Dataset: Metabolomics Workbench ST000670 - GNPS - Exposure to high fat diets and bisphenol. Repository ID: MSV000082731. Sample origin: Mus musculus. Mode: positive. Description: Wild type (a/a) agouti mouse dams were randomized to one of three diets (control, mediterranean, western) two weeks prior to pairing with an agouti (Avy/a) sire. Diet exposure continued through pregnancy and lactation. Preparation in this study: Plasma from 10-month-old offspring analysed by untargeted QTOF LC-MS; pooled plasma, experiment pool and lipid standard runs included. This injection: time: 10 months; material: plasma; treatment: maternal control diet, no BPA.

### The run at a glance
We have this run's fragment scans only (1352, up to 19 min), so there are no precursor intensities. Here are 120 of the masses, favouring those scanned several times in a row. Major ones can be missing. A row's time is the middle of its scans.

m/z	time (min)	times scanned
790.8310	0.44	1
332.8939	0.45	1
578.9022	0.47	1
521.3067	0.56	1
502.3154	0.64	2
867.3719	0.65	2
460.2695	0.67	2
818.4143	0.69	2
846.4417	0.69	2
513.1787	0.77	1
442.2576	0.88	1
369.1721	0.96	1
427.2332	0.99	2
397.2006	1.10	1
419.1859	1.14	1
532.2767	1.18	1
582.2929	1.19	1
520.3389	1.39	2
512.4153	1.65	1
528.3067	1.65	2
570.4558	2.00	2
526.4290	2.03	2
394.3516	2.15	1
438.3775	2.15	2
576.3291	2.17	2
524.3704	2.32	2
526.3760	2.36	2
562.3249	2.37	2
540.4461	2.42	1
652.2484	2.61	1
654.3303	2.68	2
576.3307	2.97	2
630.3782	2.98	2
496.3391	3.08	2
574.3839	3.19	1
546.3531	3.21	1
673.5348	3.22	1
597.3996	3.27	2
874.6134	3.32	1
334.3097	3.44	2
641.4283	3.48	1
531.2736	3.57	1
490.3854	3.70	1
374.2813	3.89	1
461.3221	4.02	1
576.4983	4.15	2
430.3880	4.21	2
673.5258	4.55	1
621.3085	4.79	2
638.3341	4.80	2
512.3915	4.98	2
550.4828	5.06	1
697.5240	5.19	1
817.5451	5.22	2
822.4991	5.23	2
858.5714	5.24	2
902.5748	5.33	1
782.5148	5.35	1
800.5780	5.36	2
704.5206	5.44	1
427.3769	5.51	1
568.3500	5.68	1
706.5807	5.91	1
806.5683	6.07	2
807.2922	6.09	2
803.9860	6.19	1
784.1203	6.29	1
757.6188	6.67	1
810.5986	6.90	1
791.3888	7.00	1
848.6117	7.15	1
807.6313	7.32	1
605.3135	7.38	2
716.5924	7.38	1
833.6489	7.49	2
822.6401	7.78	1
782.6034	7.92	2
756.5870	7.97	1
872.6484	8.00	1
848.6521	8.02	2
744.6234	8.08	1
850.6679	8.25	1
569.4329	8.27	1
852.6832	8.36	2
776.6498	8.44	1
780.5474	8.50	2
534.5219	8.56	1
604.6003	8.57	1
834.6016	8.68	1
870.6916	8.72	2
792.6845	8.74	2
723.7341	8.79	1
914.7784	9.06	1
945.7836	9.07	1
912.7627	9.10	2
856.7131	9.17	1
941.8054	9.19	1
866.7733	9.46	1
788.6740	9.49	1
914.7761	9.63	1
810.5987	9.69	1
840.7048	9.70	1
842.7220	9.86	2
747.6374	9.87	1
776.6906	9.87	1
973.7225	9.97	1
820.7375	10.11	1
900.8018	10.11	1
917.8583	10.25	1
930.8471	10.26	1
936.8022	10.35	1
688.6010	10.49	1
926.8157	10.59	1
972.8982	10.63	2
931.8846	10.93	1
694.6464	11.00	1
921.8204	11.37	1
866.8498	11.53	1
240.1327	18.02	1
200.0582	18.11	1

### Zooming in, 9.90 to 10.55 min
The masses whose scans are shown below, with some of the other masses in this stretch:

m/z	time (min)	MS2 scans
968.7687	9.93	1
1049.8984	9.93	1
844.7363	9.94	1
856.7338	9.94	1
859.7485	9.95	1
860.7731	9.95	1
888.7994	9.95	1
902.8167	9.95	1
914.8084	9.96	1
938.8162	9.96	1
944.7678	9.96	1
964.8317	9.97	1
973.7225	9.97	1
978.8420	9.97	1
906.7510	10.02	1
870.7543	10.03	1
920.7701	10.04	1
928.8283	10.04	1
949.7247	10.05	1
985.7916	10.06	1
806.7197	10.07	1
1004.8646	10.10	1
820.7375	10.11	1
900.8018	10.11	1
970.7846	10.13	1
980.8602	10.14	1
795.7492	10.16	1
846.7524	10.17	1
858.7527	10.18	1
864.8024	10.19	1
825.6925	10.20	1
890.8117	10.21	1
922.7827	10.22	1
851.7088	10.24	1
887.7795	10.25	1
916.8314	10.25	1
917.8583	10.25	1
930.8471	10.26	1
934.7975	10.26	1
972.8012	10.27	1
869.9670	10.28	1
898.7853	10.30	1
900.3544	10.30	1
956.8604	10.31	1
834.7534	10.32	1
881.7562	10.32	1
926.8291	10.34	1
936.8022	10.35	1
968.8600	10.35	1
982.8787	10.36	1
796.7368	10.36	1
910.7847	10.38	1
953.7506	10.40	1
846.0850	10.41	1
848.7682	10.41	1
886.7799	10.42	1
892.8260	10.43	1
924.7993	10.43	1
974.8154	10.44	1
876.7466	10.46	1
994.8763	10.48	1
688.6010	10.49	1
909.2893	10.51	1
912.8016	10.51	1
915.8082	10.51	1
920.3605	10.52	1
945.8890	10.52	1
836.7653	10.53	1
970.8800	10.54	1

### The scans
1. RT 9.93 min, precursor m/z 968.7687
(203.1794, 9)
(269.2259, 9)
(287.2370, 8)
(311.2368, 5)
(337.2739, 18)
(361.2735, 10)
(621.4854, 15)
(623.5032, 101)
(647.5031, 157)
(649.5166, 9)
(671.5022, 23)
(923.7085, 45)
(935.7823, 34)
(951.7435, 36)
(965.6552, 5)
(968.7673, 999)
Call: Lipid: TG 60:12 (C63H98O6, [M+NH4]+). Only the total of carbons and double bonds is known.

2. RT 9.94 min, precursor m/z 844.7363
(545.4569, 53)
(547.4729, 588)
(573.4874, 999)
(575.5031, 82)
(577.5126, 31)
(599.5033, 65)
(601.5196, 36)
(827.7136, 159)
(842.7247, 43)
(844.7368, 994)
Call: Assigned ions: 827.7136 C53H95O6+, 575.5031 C37H67O4+, 573.4874 C37H65O4+, 547.4729 C35H63O4+. Lipid: TG 50:4 (C53H94O6, [M+NH4]+). Sum composition; the individual chains are not resolved.

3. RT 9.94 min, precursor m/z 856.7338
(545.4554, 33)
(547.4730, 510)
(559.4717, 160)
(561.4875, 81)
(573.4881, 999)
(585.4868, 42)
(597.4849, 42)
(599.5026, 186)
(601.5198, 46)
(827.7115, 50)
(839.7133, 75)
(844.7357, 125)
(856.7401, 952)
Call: Fragments: 599.5026 C39H67O4+, 573.4881 C37H65O4+, 547.4730 C35H63O4+. Likely formula C54H94O6 ([M+NH4]+, ion C54H98NO6+). Likely class: Glycerolipids.

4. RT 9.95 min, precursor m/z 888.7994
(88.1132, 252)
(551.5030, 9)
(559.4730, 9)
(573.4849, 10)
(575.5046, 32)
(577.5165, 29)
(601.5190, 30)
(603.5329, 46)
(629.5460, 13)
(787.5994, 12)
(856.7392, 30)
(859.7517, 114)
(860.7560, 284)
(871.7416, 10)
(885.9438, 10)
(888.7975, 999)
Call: Peaks explained: 603.5329 C39H71O4+, 601.5190 C39H69O4+, 577.5165 C37H69O4+, 575.5046 C37H67O4+. Best ion formula, uncertain: C56H106NO6+.

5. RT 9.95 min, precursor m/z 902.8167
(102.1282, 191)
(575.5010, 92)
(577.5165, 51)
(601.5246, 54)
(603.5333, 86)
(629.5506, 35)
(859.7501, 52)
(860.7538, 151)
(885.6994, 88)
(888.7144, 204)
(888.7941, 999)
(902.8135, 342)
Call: Assigned product ions: 603.5333 C39H71O4+, 577.5165 C37H69O4+, 575.5010 C37H67O4+. Composition C57H108NO6+; not identified further.

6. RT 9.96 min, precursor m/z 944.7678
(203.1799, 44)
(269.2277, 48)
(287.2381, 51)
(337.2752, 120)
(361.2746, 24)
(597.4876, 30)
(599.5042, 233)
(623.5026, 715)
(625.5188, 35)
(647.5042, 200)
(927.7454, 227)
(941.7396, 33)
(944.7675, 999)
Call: Lipid: TG 58:10 (C61H98O6, [M+NH4]+).

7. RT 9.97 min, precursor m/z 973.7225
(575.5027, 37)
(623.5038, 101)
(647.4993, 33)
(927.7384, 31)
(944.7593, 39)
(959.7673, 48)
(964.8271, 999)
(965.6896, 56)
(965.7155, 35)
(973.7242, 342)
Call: Elutes with scan 1, and together they fit one molecule, C63H98O6, as [M+NH4]+ there and [M+Na]+ here. The ion is then C63H98NaO6+.

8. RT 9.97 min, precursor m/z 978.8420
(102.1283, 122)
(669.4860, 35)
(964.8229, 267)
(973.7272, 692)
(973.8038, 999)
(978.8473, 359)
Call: Composition C63H112NO6+; not identified further. This scan alone may not settle the call. Some main peaks are unassigned, so the spectrum may be mixed.

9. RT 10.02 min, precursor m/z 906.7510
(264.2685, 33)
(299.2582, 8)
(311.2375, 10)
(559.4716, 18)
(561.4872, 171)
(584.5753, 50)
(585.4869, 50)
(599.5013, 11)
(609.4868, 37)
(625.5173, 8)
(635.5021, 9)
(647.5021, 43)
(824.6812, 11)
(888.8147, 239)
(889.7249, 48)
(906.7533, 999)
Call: Neutral losses: NH3 to 889.7249. Composition C58H100NO6+; not identified further. Likely class: Glycerolipids.

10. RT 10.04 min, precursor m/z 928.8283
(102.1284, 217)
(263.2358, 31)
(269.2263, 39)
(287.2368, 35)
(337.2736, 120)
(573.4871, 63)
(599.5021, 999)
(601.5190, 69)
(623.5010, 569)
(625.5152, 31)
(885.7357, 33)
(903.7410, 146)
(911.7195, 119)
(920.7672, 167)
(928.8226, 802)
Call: Fragments: 599.5021 C39H67O4+, 337.2736 C21H37O3+. Best ion formula, uncertain: C59H110NO6+.

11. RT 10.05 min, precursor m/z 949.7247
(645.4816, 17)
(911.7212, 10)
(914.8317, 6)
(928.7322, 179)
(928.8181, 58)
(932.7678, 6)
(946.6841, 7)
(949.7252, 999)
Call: Composition C61H98NaO6+; not identified further. Another ion of the same compound would help confirm this.

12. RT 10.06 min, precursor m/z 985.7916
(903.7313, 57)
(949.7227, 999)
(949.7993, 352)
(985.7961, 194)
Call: Best ion formula, uncertain: C63H105N2O6+. Another ion of the same compound would help confirm this. Some main peaks are unassigned, so the spectrum may be mixed.

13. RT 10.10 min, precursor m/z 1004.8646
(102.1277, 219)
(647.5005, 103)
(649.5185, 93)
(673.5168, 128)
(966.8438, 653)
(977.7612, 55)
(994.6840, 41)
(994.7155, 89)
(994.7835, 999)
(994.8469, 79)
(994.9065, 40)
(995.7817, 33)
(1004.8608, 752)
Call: Best ion formula, uncertain: C65H114NO6+.

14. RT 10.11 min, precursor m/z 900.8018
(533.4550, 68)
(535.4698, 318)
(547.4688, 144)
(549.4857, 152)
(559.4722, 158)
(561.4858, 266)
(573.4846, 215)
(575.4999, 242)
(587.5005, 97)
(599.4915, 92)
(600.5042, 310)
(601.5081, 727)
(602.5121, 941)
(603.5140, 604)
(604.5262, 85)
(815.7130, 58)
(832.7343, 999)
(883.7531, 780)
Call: Composition C57H106NO6+; not identified further. Likely class: Glycerolipids.

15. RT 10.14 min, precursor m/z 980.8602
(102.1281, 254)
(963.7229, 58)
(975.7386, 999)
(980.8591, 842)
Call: Best ion formula, uncertain: C63H114NO6+.

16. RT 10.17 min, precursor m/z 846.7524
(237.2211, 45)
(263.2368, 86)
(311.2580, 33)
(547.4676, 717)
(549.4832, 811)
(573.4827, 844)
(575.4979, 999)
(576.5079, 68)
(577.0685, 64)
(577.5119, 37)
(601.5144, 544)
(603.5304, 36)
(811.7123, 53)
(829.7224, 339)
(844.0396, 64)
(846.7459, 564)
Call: Assigned ions: 263.2368 C18H31O+, 237.2211 C16H29O+. [M+NH4]+ of TG 50:3, C53H96O6 (rule-based lipid annotation). Only the total of carbons and double bonds is known.

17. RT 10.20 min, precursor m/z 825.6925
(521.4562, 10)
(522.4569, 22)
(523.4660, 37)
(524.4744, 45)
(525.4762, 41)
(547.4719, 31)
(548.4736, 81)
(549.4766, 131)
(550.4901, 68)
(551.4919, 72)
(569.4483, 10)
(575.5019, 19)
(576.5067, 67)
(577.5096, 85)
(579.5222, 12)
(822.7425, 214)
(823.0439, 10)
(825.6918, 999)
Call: Best ion formula, uncertain: C51H94NaO6+.

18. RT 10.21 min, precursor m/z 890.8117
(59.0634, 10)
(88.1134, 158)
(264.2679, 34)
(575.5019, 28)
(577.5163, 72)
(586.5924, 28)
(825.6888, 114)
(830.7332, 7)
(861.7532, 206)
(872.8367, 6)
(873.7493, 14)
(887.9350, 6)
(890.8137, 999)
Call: Best ion formula, uncertain: C56H108NO6+.

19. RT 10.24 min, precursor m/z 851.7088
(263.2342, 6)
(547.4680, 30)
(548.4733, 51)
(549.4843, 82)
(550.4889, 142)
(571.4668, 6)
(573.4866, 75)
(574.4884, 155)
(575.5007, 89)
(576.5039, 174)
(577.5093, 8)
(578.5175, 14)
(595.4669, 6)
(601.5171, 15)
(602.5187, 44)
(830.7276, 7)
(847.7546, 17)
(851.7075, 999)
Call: Appears at about the same time as scan 16, and the two masses fit one molecule, C53H96O6, as [M+NH4]+ there and [M+Na]+ here. So this ion is probably C53H96NaO6+.

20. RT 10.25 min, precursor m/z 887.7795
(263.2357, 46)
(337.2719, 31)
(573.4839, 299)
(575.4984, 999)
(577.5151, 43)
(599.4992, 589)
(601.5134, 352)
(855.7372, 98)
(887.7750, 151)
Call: Composition C55H103N2O6+; not identified further. Another ion of the same compound would help confirm this.

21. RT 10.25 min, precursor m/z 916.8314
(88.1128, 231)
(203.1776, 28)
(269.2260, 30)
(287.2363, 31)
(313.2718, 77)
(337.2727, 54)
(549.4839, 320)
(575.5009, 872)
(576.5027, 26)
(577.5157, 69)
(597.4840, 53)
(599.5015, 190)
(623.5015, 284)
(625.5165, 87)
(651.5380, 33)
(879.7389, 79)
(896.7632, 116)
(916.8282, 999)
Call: Peaks explained: 577.5157 C37H69O4+, 575.5009 C37H67O4+, 337.2727 C21H37O3+. Best ion formula, uncertain: C58H110NO6+.

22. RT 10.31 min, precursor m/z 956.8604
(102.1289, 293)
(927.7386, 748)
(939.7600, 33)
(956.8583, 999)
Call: Best ion formula, uncertain: C61H114NO6+. This scan alone may not settle the call.

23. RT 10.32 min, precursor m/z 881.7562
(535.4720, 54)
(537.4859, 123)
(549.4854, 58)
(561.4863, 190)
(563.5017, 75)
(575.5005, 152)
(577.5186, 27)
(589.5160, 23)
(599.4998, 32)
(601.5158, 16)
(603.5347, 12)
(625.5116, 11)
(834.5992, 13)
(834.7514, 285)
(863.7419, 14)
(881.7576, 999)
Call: Best ion formula, uncertain: C57H101O6+. Another ion of the same compound would help confirm this.

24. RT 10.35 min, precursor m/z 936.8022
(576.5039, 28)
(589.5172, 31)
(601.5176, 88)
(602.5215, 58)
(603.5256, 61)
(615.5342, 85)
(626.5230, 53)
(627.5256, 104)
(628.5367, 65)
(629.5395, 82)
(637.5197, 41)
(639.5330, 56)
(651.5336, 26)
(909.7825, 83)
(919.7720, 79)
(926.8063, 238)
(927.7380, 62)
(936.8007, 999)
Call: Composition C60H106NO6+; not identified further. Likely class: Glycerolipids.

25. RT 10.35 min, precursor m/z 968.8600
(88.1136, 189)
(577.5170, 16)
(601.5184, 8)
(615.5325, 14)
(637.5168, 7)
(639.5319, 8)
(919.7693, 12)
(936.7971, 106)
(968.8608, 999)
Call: Best ion formula, uncertain: C62H114NO6+.

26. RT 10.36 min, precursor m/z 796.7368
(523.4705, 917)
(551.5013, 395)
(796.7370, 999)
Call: Best ion formula, uncertain: C49H98NO6+.

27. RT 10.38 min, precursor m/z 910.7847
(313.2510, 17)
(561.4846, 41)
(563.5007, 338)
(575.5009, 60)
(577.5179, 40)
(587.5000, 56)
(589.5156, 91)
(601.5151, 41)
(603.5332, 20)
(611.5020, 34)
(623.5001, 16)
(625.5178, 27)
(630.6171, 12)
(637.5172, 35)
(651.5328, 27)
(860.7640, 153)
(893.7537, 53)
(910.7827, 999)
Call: Peaks explained: 587.5000 C38H67O4+, 575.5009 C37H67O4+, 563.5007 C36H67O4+, 561.4846 C36H65O4+. Best ion formula, uncertain: C58H104NO6+.

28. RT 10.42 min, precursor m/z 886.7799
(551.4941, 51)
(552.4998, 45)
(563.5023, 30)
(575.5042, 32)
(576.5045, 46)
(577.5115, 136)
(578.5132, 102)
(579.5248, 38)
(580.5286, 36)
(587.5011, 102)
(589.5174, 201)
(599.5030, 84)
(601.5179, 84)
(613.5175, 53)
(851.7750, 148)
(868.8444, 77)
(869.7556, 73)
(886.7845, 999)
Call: Fragments: 601.5179 C39H69O4+, 589.5174 C38H69O4+, 587.5011 C38H67O4+, 578.5132 C36H68NO4+. Composition C56H104NO6+; not identified further. Likely class: Glycerolipids.

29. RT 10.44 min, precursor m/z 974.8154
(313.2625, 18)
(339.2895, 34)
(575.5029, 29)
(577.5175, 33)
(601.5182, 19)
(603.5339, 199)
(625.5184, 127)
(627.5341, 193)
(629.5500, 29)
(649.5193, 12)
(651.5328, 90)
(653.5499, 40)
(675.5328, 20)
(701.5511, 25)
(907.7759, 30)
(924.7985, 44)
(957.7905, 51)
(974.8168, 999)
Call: Composition C63H108NO6+; not identified further. Likely class: Glycerolipids.

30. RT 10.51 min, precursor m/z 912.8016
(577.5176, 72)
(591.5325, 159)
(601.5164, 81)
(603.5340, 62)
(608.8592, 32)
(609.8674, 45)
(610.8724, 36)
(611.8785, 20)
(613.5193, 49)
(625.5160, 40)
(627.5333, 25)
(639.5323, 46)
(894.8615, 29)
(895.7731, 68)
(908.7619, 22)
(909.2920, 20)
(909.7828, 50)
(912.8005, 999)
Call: Composition C58H106NO6+; not identified further. Likely class: Glycerolipids.

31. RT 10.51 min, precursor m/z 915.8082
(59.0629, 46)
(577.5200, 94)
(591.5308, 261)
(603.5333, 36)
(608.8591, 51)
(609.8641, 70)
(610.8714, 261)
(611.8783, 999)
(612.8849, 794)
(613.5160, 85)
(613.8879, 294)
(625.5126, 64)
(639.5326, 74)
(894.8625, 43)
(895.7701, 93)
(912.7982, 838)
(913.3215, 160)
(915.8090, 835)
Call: Best ion formula, uncertain: C57H107N2O6+. Another ion of the same compound would help confirm this. Some main peaks are unassigned, so the spectrum may be mixed.

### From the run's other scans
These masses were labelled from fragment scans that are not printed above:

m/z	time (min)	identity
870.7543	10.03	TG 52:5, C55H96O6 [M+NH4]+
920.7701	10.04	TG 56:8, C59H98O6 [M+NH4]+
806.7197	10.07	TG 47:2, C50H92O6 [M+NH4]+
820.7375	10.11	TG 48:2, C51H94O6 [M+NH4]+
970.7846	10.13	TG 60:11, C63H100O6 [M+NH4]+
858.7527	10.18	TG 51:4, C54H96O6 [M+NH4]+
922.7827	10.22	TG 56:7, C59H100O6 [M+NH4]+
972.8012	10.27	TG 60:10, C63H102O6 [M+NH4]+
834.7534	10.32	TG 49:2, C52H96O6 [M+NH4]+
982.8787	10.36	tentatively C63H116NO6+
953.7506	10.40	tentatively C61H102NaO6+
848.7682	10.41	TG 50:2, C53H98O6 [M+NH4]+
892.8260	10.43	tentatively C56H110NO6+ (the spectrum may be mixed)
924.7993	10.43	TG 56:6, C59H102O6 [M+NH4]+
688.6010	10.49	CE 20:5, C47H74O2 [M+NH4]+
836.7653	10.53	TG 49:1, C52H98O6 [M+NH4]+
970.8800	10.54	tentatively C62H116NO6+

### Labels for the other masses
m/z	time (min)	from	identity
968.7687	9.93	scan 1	TG 60:12, C63H98O6 [M+NH4]+
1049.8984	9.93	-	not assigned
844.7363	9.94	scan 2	TG 50:4, C53H94O6 [M+NH4]+
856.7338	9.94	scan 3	probably C54H94O6 [M+NH4]+
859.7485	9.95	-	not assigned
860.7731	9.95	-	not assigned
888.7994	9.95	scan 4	tentatively C56H106NO6+
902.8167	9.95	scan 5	probably C57H108NO6+
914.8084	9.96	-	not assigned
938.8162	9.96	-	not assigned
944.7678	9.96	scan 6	TG 58:10, C61H98O6 [M+NH4]+
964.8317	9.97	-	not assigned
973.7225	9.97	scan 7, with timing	probably [M+Na]+ of the molecule that gives 968.7687 (TG 60:12)
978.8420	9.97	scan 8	probably C63H112NO6+ (the spectrum may be mixed)
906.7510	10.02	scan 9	C58H100NO6+
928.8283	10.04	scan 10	tentatively C59H110NO6+
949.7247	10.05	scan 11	probably C61H98NaO6+
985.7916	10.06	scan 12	tentatively C63H105N2O6+ (the spectrum may be mixed)
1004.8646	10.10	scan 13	tentatively C65H114NO6+
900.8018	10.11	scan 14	C57H106NO6+
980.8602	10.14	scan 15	tentatively C63H114NO6+
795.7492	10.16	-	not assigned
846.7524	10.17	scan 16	TG 50:3, C53H96O6 [M+NH4]+
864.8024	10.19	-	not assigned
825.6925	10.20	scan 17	tentatively C51H94NaO6+
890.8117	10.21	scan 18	tentatively C56H108NO6+
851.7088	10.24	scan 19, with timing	probably [M+Na]+ of the molecule that gives 846.7524 (TG 50:3)
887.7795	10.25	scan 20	probably C55H103N2O6+
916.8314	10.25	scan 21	tentatively C58H110NO6+
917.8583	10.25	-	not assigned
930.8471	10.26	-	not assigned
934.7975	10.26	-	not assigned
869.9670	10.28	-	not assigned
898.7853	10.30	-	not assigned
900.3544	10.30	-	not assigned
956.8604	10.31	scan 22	tentatively C61H114NO6+
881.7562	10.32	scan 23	tentatively C57H101O6+
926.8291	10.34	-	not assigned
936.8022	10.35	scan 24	C60H106NO6+
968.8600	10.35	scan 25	tentatively C62H114NO6+
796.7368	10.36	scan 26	tentatively C49H98NO6+
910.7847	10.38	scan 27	tentatively C58H104NO6+
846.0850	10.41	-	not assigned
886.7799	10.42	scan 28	C56H104NO6+
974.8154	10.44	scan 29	C63H108NO6+
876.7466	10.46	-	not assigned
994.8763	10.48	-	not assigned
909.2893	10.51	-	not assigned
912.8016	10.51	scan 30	C58H106NO6+
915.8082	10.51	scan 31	tentatively C57H107N2O6+ (the spectrum may be mixed)
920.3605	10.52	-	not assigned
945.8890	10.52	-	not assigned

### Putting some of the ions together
- At 9.93 min, 2 masses probably come from one molecule, TG 60:12 (C63H98O6): 968.7687 [M+NH4]+ and 973.7225 [M+Na]+.
- At 10.17 min, 2 masses probably come from one molecule, TG 50:3 (C53H96O6): 846.7524 [M+NH4]+ and 851.7088 [M+Na]+.